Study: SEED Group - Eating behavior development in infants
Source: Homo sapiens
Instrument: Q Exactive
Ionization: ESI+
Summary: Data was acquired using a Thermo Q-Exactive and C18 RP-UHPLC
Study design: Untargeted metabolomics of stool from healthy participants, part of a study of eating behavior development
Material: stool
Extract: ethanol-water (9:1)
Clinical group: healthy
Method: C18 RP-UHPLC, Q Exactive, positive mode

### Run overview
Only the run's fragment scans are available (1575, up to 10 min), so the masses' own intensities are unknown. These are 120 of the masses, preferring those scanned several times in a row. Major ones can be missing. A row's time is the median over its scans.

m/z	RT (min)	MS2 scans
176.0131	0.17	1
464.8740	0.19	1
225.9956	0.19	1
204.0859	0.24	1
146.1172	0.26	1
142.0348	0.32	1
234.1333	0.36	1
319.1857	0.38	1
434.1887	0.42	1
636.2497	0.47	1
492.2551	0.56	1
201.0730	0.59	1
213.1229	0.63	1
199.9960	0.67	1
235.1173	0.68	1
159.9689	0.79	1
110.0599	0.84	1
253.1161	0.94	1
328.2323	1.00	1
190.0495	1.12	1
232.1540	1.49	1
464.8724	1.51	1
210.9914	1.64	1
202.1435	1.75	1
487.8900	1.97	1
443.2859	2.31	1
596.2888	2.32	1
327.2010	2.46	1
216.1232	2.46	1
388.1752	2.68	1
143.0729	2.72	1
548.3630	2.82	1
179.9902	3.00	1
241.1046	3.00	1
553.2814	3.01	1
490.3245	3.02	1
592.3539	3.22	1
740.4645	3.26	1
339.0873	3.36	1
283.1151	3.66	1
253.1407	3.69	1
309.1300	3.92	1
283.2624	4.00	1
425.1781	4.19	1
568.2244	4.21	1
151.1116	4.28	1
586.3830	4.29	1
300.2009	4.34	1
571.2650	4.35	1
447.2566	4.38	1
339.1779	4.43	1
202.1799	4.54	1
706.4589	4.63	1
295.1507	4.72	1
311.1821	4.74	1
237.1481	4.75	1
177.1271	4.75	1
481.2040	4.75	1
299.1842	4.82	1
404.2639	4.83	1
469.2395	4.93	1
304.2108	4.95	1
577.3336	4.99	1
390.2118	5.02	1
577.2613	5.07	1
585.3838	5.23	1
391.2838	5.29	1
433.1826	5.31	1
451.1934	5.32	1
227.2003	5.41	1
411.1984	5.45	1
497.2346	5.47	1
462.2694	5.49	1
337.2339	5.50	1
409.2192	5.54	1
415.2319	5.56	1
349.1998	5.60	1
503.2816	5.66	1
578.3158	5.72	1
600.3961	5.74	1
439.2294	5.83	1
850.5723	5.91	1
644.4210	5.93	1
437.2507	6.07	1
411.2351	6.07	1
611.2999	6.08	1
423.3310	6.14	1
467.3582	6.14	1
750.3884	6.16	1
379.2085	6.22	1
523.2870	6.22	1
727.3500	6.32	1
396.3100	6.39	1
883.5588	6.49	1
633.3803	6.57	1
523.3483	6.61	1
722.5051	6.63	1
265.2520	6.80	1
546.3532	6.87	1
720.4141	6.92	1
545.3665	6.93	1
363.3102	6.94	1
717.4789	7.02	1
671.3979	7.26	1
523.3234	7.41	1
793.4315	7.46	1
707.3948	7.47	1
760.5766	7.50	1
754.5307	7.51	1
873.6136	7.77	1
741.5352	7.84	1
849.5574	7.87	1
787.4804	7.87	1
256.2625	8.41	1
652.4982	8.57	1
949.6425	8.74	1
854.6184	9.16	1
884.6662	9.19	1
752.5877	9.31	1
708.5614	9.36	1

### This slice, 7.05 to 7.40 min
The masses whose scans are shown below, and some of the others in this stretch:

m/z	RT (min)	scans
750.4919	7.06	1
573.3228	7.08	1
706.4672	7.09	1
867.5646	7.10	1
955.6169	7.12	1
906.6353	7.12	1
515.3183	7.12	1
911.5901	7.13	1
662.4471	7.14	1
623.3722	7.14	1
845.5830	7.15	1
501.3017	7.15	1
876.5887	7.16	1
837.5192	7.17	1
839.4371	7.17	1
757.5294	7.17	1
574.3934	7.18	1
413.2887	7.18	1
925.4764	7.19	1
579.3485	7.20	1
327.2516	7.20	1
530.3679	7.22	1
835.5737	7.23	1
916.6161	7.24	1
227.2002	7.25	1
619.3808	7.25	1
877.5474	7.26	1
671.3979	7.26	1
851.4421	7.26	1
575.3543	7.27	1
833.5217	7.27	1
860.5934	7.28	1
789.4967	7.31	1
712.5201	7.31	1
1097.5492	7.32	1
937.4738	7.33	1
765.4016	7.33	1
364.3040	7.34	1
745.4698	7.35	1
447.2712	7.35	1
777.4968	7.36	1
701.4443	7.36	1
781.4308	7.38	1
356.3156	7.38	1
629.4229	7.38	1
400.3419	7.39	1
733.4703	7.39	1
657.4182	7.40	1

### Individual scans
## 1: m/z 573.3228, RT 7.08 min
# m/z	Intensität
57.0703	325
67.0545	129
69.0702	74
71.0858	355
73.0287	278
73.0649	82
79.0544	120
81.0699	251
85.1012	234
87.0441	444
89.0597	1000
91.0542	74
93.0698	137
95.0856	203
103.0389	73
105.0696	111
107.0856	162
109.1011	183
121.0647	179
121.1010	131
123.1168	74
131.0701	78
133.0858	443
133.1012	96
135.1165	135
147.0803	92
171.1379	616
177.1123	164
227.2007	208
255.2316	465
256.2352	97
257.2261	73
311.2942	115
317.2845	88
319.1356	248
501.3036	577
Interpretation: Low-mass fragments fit 171.1379 C10H19O2+, 135.1165 C10H15+, 131.0701 C6H11O3+, 123.1168 C9H15+, 121.1010 C9H13+, 121.0647 C8H9O+, 109.1011 C8H13+, 107.0856 C8H11+, 105.0696 C8H9+, 103.0389 C4H7O3+, 95.0856 C7H11+, 93.0698 C7H9+, 91.0542 C7H7+, 89.0597 C4H9O2+, 87.0441 C4H7O2+, 85.1012 C6H13+, 81.0699 C6H9+, 79.0544 C6H7+, 73.0649 C4H9O+, 73.0287 C3H5O2+, 71.0858 C5H11+, 69.0702 C5H9+, 67.0545 C5H7+, 57.0703 C4H9+. Possible markers: 89.0597 (polyethylene glycol unit). Formula candidates: C27H50NaO11+ 0.17.

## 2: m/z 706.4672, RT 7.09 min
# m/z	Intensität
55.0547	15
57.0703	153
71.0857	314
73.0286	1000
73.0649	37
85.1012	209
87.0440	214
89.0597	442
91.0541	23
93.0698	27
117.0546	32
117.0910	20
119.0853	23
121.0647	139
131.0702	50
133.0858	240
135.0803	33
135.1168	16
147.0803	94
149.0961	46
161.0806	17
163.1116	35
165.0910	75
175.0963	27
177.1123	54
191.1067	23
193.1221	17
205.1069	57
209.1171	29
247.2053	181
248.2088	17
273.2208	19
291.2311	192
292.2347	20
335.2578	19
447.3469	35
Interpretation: Low-mass fragments fit 131.0702 C6H11O3+, 121.0647 C8H9O+, 89.0597 C4H9O2+, 87.0440 C4H7O2+, 85.1012 C6H13+, 73.0286 C3H5O2+, 71.0857 C5H11+, 57.0703 C4H9+. Possible markers: 89.0597 (polyethylene glycol unit).

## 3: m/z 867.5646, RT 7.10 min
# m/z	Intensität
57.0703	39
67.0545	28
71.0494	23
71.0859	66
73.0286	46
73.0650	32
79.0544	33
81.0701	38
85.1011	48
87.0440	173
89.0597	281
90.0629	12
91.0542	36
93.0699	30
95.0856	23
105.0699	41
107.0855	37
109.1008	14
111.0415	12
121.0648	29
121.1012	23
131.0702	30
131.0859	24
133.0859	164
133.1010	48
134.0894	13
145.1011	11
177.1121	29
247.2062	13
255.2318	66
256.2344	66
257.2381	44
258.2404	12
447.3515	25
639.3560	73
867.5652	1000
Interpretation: [M+Na]+ of C42H84O16; a weak lead is CCCCCCCCCCCCCC(=O)OCCOCCOCCOCCOCCOCCOCCOCCOCCOCCOCCOCCOCCOCCO or something close to it. This ion alone may not settle the call. Confidence 0.55.
Assigned peaks: 867.5652 = C42H84NaO16+ precursor; 639.3560 = C28H56NaO14+; 255.2318 = C16H31O2+; 247.2062 = C17H27O+; 177.1121 = C8H17O4+; 131.0859 = C10H11+; 131.0702 = C6H11O3+; 121.1012 = C9H13+; 121.0648 = C8H9O+; 111.0415 = C4H8NaO2+; 109.1008 = C8H13+; 107.0855 = C8H11+; 105.0699 = C8H9+; 95.0856 = C7H11+; 93.0699 = C7H9+; 91.0542 = C7H7+; 89.0597 = C4H9O2+; 87.0440 = C4H7O2+; 85.1011 = C6H13+; 81.0701 = C6H9+; 79.0544 = C6H7+; 73.0650 = C4H9O+; 73.0286 = C3H5O2+; 71.0859 = C5H11+; 71.0494 = C4H7O+; 67.0545 = C5H7+; 57.0703 = C4H9+

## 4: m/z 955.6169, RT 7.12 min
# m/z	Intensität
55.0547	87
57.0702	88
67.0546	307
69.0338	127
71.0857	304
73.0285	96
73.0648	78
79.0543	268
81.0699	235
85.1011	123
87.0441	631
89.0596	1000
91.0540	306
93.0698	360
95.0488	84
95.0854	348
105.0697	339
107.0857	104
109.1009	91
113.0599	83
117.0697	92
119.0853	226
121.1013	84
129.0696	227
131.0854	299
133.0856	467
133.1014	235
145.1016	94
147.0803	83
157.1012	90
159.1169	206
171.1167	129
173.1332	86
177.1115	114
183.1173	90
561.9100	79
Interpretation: [M+Na]+ of C46H92O18; a weak lead is CCCCCCCCCCCCCC(=O)OCCOCCOCCOCCOCCOCCOCCOCCOCCOCCOCCOCCOCCOCCOCCOCCO or something close to it. This ion alone may not settle the call. Confidence 0.64.
Assigned peaks: 183.1173 = C14H15+; 177.1115 = C8H17O4+; 173.1332 = C13H17+; 171.1167 = C13H15+; 159.1169 = C12H15+; 157.1012 = C12H13+; 147.0803 = C10H11O+; 145.1016 = C11H13+; 131.0854 = C10H11+; 129.0696 = C10H9+; 121.1013 = C9H13+; 119.0853 = C9H11+; 117.0697 = C9H9+; 113.0599 = C6H9O2+; 109.1009 = C8H13+; 107.0857 = C8H11+; 105.0697 = C8H9+; 95.0854 = C7H11+; 95.0488 = C6H7O+; 93.0698 = C7H9+; 91.0540 = C7H7+; 89.0596 = C4H9O2+; 87.0441 = C4H7O2+; 85.1011 = C6H13+; 81.0699 = C6H9+; 79.0543 = C6H7+; 73.0648 = C4H9O+; 73.0285 = C3H5O2+; 71.0857 = C5H11+; 69.0338 = C4H5O+; 67.0546 = C5H7+; 57.0702 = C4H9+; 55.0547 = C4H7+

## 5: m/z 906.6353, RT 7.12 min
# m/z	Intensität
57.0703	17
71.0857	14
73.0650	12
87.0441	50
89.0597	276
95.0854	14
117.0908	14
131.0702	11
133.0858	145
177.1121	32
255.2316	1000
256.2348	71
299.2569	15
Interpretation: Likely CCCCCCCCCCCCCC(=O)OCCOCCOCCOCCOCCOCCOCCOCCOCCOCCOCCOCCOCCOCCOCCO or a close isomer (C44H88O17, [M+NH4]+). Confidence 0.77. Class: Fatty Acyls.
Assigned peaks: 255.2316 = C16H31O2+; 89.0597 = C4H9O2+; 87.0441 = C4H7O2+

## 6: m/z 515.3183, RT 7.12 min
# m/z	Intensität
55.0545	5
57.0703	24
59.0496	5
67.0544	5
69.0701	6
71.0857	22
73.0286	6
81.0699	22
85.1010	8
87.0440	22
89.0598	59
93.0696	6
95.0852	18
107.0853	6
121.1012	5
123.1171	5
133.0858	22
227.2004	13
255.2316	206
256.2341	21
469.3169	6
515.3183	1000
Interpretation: Ion formula probably C25H48NaO9+. This ion alone may not settle the call. Confidence 0.64.
Assigned peaks: 515.3183 = C25H48NaO9+ precursor; 255.2316 = C16H31O2+; 227.2004 = C14H27O2+; 95.0852 = C7H11+; 89.0598 = C4H9O2+; 87.0440 = C4H7O2+; 81.0699 = C6H9+; 71.0857 = C5H11+; 57.0703 = C4H9+

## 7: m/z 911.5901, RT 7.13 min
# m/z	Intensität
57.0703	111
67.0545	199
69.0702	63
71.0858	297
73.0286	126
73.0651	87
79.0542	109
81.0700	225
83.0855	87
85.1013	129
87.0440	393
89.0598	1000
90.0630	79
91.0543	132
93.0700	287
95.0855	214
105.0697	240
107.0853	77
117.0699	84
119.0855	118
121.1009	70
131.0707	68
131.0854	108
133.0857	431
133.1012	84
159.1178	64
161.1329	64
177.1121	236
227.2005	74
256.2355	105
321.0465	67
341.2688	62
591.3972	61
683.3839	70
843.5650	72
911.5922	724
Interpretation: Appears at about the same time as scan 5, and together they fit one molecule, C44H88O17, as [M+NH4]+ there and [M+Na]+ here. Likely CCCCCCCCCCCCCC(=O)OCCOCCOCCOCCOCCOCCOCCOCCOCCOCCOCCOCCOCCOCCOCCO or a close isomer (C44H88O17, [M+Na]+). Confidence 0.73. Class: Fatty Acyls. This ion alone may not settle the call.
Assigned peaks: 911.5922 = C44H88NaO17+ precursor; 843.5650 = C42H83O16+; 683.3839 = C30H60NaO15+; 341.2688 = C20H37O4+; 227.2005 = C14H27O2+; 177.1121 = C8H17O4+; 161.1329 = C12H17+; 131.0854 = C10H11+; 131.0707 = C6H11O3+; 121.1009 = C9H13+; 119.0855 = C9H11+; 117.0699 = C9H9+; 107.0853 = C8H11+; 105.0697 = C8H9+; 95.0855 = C7H11+; 93.0700 = C7H9+; 91.0543 = C7H7+; 89.0598 = C4H9O2+; 87.0440 = C4H7O2+; 85.1013 = C6H13+; 83.0855 = C6H11+; 81.0700 = C6H9+; 79.0542 = C6H7+; 73.0651 = C4H9O+; 73.0286 = C3H5O2+; 71.0858 = C5H11+; 69.0702 = C5H9+; 67.0545 = C5H7+; 57.0703 = C4H9+

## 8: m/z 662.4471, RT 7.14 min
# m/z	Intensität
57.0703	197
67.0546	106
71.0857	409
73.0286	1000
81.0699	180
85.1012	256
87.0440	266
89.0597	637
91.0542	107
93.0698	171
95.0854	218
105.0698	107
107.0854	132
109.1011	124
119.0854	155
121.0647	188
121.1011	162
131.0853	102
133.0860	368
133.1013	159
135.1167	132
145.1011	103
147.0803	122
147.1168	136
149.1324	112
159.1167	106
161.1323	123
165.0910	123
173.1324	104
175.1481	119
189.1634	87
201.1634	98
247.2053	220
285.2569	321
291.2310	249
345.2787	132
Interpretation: [M+NH4]+ of C34H60O11; a weak lead is CCCCCCCCCc1ccc(OCCOCCOCCOCCOCCOCCOCCOCCOCCC(=O)O)cc1 or something close to it. Confidence 0.51.
Structure candidates for C34H60O11 [M+NH4]+, most likely first: 35% CCCCCCCCCc1ccc(OCCOCCOCCOCCOCCOCCOCCOCCOCCC(=O)O)cc1; 7% CCCCCCCCCc1ccc(OCCOCCOCCOCCOCCOCCOCCOCCOCC(=O)OC)cc1; 58% not listed
Assigned peaks: 345.2787 = C23H37O2+; 291.2310 = C19H31O2+; 285.2569 = C21H33+; 247.2053 = C17H27O+; 201.1634 = C15H21+; 189.1634 = C14H21+; 175.1481 = C13H19+; 173.1324 = C13H17+; 165.0910 = C10H13O2+; 161.1323 = C12H17+; 159.1167 = C12H15+; 149.1324 = C11H17+; 147.1168 = C11H15+; 147.0803 = C10H11O+; 145.1011 = C11H13+; 135.1167 = C10H15+; 131.0853 = C10H11+; 121.1011 = C9H13+; 121.0647 = C8H9O+; 119.0854 = C9H11+; 109.1011 = C8H13+; 107.0854 = C8H11+; 105.0698 = C8H9+; 95.0854 = C7H11+; 93.0698 = C7H9+; 91.0542 = C7H7+; 89.0597 = C4H9O2+; 87.0440 = C4H7O2+; 85.1012 = C6H13+; 81.0699 = C6H9+; 73.0286 = C3H5O2+; 71.0857 = C5H11+; 67.0546 = C5H7+; 57.0703 = C4H9+

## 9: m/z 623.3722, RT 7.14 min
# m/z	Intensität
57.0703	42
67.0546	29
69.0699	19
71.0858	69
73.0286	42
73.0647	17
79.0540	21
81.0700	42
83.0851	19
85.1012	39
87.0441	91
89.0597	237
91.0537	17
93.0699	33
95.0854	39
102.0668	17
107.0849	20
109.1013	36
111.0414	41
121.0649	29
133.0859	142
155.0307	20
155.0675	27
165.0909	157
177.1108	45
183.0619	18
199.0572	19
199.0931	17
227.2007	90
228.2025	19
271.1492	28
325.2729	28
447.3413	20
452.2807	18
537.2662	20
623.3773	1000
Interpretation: Low-mass fragments fit 121.0649 C8H9O+, 109.1013 C8H13+, 107.0849 C8H11+, 95.0854 C7H11+, 93.0699 C7H9+, 91.0537 C7H7+, 89.0597 C4H9O2+, 87.0441 C4H7O2+, 85.1012 C6H13+, 83.0851 C6H11+, 81.0700 C6H9+, 79.0540 C6H7+, 73.0647 C4H9O+, 73.0286 C3H5O2+, 71.0858 C5H11+, 69.0699 C5H9+, 67.0546 C5H7+, 57.0703 C4H9+. Possible markers: 89.0597 (polyethylene glycol unit).

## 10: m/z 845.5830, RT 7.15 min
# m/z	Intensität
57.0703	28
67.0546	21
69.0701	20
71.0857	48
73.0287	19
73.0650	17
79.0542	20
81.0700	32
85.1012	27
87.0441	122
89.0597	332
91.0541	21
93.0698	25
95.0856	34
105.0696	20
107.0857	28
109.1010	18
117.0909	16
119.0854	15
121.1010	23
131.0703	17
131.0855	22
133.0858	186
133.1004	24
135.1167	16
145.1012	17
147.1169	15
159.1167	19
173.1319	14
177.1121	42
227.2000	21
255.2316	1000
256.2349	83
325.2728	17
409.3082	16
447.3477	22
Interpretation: Appears at about the same time as scan 3, and the two masses fit one molecule, C42H84O16, as [M+Na]+ there and [M+H]+ here. [M+H]+ of C42H84O16; a weak lead is CCCCCCCCCCCCCC(=O)OCCOCCOCCOCCOCCOCCOCCOCCOCCOCCOCCOCCOCCOCCO or something close to it. This scan alone may not settle the call. Confidence 0.56.
Assigned peaks: 255.2316 = C16H31O2+; 177.1121 = C8H17O4+; 89.0597 = C4H9O2+; 87.0441 = C4H7O2+; 71.0857 = C5H11+

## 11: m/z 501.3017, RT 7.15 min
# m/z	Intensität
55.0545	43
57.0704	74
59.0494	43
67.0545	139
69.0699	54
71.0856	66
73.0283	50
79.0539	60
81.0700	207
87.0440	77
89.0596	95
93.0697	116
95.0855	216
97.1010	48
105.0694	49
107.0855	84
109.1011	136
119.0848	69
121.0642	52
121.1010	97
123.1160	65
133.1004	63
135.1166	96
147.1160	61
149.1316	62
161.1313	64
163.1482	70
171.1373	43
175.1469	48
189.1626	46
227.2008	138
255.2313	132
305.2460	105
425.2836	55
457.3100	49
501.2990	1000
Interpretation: Low-mass fragments fit 163.1482 C12H19+, 135.1166 C10H15+, 121.1010 C9H13+, 119.0848 C9H11+, 109.1011 C8H13+, 107.0855 C8H11+, 105.0694 C8H9+, 97.1010 C7H13+, 95.0855 C7H11+, 93.0697 C7H9+, 89.0596 C4H9O2+, 87.0440 C4H7O2+, 81.0700 C6H9+, 79.0539 C6H7+, 73.0283 C3H5O2+, 71.0856 C5H11+, 69.0699 C5H9+, 67.0545 C5H7+, 59.0494 C3H7O+, 57.0704 C4H9+, 55.0545 C4H7+. Possible markers: 89.0596 (polyethylene glycol unit). Formula candidates: C24H46NaO9+ 0.13.

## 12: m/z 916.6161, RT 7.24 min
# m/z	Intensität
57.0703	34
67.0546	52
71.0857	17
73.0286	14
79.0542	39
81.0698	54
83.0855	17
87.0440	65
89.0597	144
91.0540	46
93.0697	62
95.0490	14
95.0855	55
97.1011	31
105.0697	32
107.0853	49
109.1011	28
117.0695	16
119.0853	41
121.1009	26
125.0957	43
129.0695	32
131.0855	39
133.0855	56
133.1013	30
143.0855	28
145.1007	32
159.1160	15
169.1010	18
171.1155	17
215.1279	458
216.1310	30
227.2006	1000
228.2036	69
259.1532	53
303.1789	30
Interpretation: Likely formula C45H86O17 ([M+NH4]+, ion C45H90NO17+). Confidence 0.76.
Structure candidates for C45H86O17 [M+NH4]+, most likely first: 15% CCCCCCCCCCCC(=O)OCCOCCOCCOCCOCCOCCOCCOCCOCCOCCOCCOCCOC(=O)CCCCCCCC(=O)O (in silico); 85% not listed
Assigned peaks: 259.1532 = C13H23O5+; 227.2006 = C14H27O2+; 215.1279 = C11H19O4+; 125.0957 = C8H13O+; 119.0853 = C9H11+; 107.0853 = C8H11+; 95.0855 = C7H11+; 93.0697 = C7H9+; 91.0540 = C7H7+; 89.0597 = C4H9O2+; 87.0440 = C4H7O2+; 81.0698 = C6H9+; 67.0546 = C5H7+

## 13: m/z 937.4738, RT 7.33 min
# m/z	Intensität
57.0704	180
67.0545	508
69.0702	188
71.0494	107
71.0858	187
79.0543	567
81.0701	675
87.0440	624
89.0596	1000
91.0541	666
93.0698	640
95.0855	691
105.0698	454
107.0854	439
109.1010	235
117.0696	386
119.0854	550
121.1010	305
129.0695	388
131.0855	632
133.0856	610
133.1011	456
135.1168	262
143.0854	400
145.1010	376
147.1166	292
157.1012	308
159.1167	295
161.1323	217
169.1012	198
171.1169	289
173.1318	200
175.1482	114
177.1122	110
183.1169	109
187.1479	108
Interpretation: Low-mass fragments fit 173.1318 C13H17+, 171.1169 C13H15+, 169.1012 C13H13+, 161.1323 C12H17+, 159.1167 C12H15+, 157.1012 C12H13+, 147.1166 C11H15+, 145.1010 C11H13+, 143.0854 C11H11+, 135.1168 C10H15+, 131.0855 C10H11+, 129.0695 C10H9+, 121.1010 C9H13+, 119.0854 C9H11+, 117.0696 C9H9+, 109.1010 C8H13+, 107.0854 C8H11+, 105.0698 C8H9+, 95.0855 C7H11+, 93.0698 C7H9+, 91.0541 C7H7+, 89.0596 C4H9O2+, 87.0440 C4H7O2+, 81.0701 C6H9+, 79.0543 C6H7+, 71.0858 C5H11+, 71.0494 C4H7O+, 69.0702 C5H9+, 67.0545 C5H7+, 57.0704 C4H9+. Possible markers: 91.0541 (benzyl or tropylium), 89.0596 (polyethylene glycol unit).

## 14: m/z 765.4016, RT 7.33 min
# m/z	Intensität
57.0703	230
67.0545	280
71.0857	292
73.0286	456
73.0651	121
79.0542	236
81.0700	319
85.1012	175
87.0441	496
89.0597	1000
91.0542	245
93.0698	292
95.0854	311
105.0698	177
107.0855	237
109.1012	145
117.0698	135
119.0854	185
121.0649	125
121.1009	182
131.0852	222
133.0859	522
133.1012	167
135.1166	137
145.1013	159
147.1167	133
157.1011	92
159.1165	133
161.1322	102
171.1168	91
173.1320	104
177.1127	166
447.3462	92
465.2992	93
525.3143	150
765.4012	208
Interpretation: Low-mass fragments fit 173.1320 C13H17+, 171.1168 C13H15+, 161.1322 C12H17+, 159.1165 C12H15+, 157.1011 C12H13+, 147.1167 C11H15+, 145.1013 C11H13+, 135.1166 C10H15+, 131.0852 C10H11+, 121.1009 C9H13+, 121.0649 C8H9O+, 119.0854 C9H11+, 117.0698 C9H9+, 109.1012 C8H13+, 107.0855 C8H11+, 105.0698 C8H9+, 95.0854 C7H11+, 93.0698 C7H9+, 91.0542 C7H7+, 89.0597 C4H9O2+, 87.0441 C4H7O2+, 85.1012 C6H13+, 81.0700 C6H9+, 79.0542 C6H7+, 73.0651 C4H9O+, 73.0286 C3H5O2+, 71.0857 C5H11+, 67.0545 C5H7+, 57.0703 C4H9+. Possible markers: 91.0542 (benzyl or tropylium), 89.0597 (polyethylene glycol unit).

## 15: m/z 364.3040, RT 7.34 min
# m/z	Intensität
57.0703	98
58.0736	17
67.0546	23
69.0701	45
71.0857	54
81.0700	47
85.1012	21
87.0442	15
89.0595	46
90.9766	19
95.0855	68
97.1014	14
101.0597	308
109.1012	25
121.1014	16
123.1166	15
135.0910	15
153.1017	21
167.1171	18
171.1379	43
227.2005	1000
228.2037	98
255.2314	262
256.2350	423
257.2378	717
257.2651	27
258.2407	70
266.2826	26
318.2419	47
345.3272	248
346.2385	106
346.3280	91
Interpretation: Low-mass fragments fit 101.0597 C5H9O2+, 95.0855 C7H11+, 71.0857 C5H11+, 57.0703 C4H9+.

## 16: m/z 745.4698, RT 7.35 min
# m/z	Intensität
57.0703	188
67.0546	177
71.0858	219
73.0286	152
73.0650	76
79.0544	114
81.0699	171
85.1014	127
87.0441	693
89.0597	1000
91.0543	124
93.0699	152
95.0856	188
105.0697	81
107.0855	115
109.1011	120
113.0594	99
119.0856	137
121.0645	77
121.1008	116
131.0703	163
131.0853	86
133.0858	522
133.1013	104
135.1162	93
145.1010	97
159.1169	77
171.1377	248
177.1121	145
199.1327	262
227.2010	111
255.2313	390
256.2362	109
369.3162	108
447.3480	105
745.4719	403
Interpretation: Ion formula probably C37H70NaO13+. This ion alone may not settle the call. Confidence 0.64.
Assigned peaks: 745.4719 = C37H70NaO13+ precursor; 369.3162 = C26H41O+; 255.2313 = C16H31O2+; 227.2010 = C14H27O2+; 199.1327 = C11H19O3+; 177.1121 = C8H17O4+; 171.1377 = C10H19O2+; 159.1169 = C12H15+; 145.1010 = C11H13+; 135.1162 = C10H15+; 131.0853 = C10H11+; 131.0703 = C6H11O3+; 121.1008 = C9H13+; 121.0645 = C8H9O+; 119.0856 = C9H11+; 113.0594 = C6H9O2+; 109.1011 = C8H13+; 107.0855 = C8H11+; 105.0697 = C8H9+; 95.0856 = C7H11+; 93.0699 = C7H9+; 91.0543 = C7H7+; 89.0597 = C4H9O2+; 87.0441 = C4H7O2+; 85.1014 = C6H13+; 81.0699 = C6H9+; 79.0544 = C6H7+; 73.0650 = C4H9O+; 73.0286 = C3H5O2+; 71.0858 = C5H11+; 67.0546 = C5H7+; 57.0703 = C4H9+

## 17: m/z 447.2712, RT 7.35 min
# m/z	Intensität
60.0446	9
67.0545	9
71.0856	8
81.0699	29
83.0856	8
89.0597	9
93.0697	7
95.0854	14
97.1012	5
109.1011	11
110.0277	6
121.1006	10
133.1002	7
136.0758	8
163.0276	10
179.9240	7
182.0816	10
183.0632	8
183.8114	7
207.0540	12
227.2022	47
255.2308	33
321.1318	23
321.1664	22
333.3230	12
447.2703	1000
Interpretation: Ion formula probably C24H40NaO6+. This scan alone may not settle the call. Confidence 0.69.
Assigned peaks: 447.2703 = C24H40NaO6+ precursor; 321.1664 = C16H26NaO5+; 321.1318 = C15H22NaO6+; 255.2308 = C16H31O2+; 183.0632 = C7H12NaO4+; 121.1006 = C9H13+; 109.1011 = C8H13+; 97.1012 = C7H13+; 95.0854 = C7H11+; 93.0697 = C7H9+; 83.0856 = C6H11+; 81.0699 = C6H9+; 71.0856 = C5H11+; 67.0545 = C5H7+

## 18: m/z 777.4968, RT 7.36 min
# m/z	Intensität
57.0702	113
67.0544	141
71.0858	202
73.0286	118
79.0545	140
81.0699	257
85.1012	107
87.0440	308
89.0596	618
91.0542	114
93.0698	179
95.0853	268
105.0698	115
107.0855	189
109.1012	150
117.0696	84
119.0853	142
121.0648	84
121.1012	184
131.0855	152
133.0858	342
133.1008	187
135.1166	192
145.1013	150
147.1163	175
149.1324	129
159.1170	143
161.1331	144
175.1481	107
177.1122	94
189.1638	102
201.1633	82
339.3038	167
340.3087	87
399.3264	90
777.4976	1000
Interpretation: Ion formula probably C38H74NaO14+. This ion alone may not settle the call. Confidence 0.72.
Assigned peaks: 777.4976 = C38H74NaO14+ precursor; 399.3264 = C27H43O2+; 339.3038 = C25H39+; 201.1633 = C15H21+; 189.1638 = C14H21+; 177.1122 = C8H17O4+; 175.1481 = C13H19+; 161.1331 = C12H17+; 159.1170 = C12H15+; 149.1324 = C11H17+; 147.1163 = C11H15+; 145.1013 = C11H13+; 135.1166 = C10H15+; 131.0855 = C10H11+; 121.1012 = C9H13+; 121.0648 = C8H9O+; 119.0853 = C9H11+; 117.0696 = C9H9+; 109.1012 = C8H13+; 107.0855 = C8H11+; 105.0698 = C8H9+; 95.0853 = C7H11+; 93.0698 = C7H9+; 91.0542 = C7H7+; 89.0596 = C4H9O2+; 87.0440 = C4H7O2+; 85.1012 = C6H13+; 81.0699 = C6H9+; 79.0545 = C6H7+; 73.0286 = C3H5O2+; 71.0858 = C5H11+; 67.0544 = C5H7+; 57.0702 = C4H9+

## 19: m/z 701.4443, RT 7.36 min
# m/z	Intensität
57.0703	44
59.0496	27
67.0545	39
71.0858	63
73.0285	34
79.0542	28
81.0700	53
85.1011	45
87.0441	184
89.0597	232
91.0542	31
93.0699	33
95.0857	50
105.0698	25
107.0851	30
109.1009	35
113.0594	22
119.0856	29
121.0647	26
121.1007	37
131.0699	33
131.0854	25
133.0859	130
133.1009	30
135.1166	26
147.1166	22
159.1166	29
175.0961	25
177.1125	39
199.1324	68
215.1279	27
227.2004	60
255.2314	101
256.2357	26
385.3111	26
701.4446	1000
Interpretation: Ion formula probably C35H66NaO12+. This ion alone may not settle the call. Confidence 0.71.
Assigned peaks: 701.4446 = C35H66NaO12+ precursor; 385.3111 = C26H41O2+; 255.2314 = C16H31O2+; 227.2004 = C14H27O2+; 215.1279 = C11H19O4+; 199.1324 = C11H19O3+; 177.1125 = C8H17O4+; 175.0961 = C8H15O4+; 159.1166 = C12H15+; 147.1166 = C11H15+; 135.1166 = C10H15+; 131.0854 = C10H11+; 131.0699 = C6H11O3+; 121.1007 = C9H13+; 121.0647 = C8H9O+; 119.0856 = C9H11+; 113.0594 = C6H9O2+; 109.1009 = C8H13+; 107.0851 = C8H11+; 105.0698 = C8H9+; 95.0857 = C7H11+; 93.0699 = C7H9+; 91.0542 = C7H7+; 89.0597 = C4H9O2+; 87.0441 = C4H7O2+; 85.1011 = C6H13+; 81.0700 = C6H9+; 79.0542 = C6H7+; 73.0285 = C3H5O2+; 71.0858 = C5H11+; 67.0545 = C5H7+; 59.0496 = C3H7O+; 57.0703 = C4H9+

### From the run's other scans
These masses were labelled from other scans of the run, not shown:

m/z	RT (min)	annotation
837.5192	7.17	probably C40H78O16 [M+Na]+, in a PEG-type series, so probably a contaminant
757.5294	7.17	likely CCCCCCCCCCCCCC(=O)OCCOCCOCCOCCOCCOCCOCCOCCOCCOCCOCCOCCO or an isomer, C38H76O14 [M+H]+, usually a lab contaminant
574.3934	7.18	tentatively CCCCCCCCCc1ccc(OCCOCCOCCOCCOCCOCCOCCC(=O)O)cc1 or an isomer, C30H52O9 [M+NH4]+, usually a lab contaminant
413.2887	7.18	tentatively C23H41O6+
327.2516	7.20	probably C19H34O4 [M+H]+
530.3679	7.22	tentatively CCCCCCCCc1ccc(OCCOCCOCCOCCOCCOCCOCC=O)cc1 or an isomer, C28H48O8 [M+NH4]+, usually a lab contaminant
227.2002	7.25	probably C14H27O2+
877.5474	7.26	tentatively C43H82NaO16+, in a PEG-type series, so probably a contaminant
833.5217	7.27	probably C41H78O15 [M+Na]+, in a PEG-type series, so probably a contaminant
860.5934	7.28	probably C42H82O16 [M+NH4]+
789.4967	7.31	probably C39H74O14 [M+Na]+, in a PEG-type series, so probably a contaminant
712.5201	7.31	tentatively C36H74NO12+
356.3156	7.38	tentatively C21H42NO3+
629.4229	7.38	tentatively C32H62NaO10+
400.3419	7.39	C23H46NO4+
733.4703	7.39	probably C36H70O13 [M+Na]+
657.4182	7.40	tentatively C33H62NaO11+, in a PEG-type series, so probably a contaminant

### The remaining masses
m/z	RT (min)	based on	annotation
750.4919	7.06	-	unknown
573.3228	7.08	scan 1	unknown
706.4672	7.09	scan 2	unknown
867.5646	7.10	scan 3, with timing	probably [M+Na]+ of the molecule that gives 845.5830 (C42H84O16), usually a lab contaminant
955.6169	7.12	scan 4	tentatively CCCCCCCCCCCCCC(=O)OCCOCCOCCOCCOCCOCCOCCOCCOCCOCCOCCOCCOCCOCCOCCOCCO or an isomer, C46H92O18 [M+Na]+, usually a lab contaminant
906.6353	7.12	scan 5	likely CCCCCCCCCCCCCC(=O)OCCOCCOCCOCCOCCOCCOCCOCCOCCOCCOCCOCCOCCOCCOCCO or an isomer, C44H88O17 [M+NH4]+, usually a lab contaminant
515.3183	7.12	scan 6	tentatively C25H48NaO9+
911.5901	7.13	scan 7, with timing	probably [M+Na]+ of the molecule that gives 906.6353 (C44H88O17), usually a lab contaminant
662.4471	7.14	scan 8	tentatively CCCCCCCCCc1ccc(OCCOCCOCCOCCOCCOCCOCCOCCOCCC(=O)O)cc1 or an isomer, C34H60O11 [M+NH4]+, usually a lab contaminant
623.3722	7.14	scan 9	unknown
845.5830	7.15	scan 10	tentatively CCCCCCCCCCCCCC(=O)OCCOCCOCCOCCOCCOCCOCCOCCOCCOCCOCCOCCOCCOCCO or an isomer, C42H84O16 [M+H]+, usually a lab contaminant
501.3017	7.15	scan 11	unknown
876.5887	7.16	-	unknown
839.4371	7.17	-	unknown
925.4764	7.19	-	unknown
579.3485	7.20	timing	probably [M+Na]+ of the molecule that gives 574.3934 (C30H52O9), usually a lab contaminant
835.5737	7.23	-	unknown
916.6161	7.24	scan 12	probably C45H86O17 [M+NH4]+
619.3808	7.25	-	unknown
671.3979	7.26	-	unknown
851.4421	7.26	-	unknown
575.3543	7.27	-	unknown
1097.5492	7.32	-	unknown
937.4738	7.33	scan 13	unknown
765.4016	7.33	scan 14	unknown
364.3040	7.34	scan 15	unknown
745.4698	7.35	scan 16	tentatively C37H70NaO13+, in a PEG-type series, so probably a contaminant
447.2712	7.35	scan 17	tentatively C24H40NaO6+
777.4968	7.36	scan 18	tentatively C38H74NaO14+
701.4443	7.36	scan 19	tentatively C35H66NaO12+, in a PEG-type series, so probably a contaminant
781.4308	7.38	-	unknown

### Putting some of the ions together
- At 7.12 min, 2 masses probably come from one molecule, likely CCCCCCCCCCCCCC(=O)OCCOCCOCCOCCOCCOCCOCCOCCOCCOCCOCCOCCOCCOCCOCCO or an isomer (C44H88O17), usually a lab contaminant: 906.6353 [M+NH4]+ and 911.5901 [M+Na]+.
- At 7.15 min, 2 masses probably come from one molecule, tentatively CCCCCCCCCCCCCC(=O)OCCOCCOCCOCCOCCOCCOCCOCCOCCOCCOCCOCCOCCOCCO or an isomer (C42H84O16), usually a lab contaminant: 845.5830 [M+H]+ and 867.5646 [M+Na]+.
- At 7.18 min, 2 masses probably come from one molecule, tentatively CCCCCCCCCc1ccc(OCCOCCOCCOCCOCCOCCOCCC(=O)O)cc1 or an isomer (C30H52O9), usually a lab contaminant: 574.3934 [M+NH4]+ and 579.3485 [M+Na]+.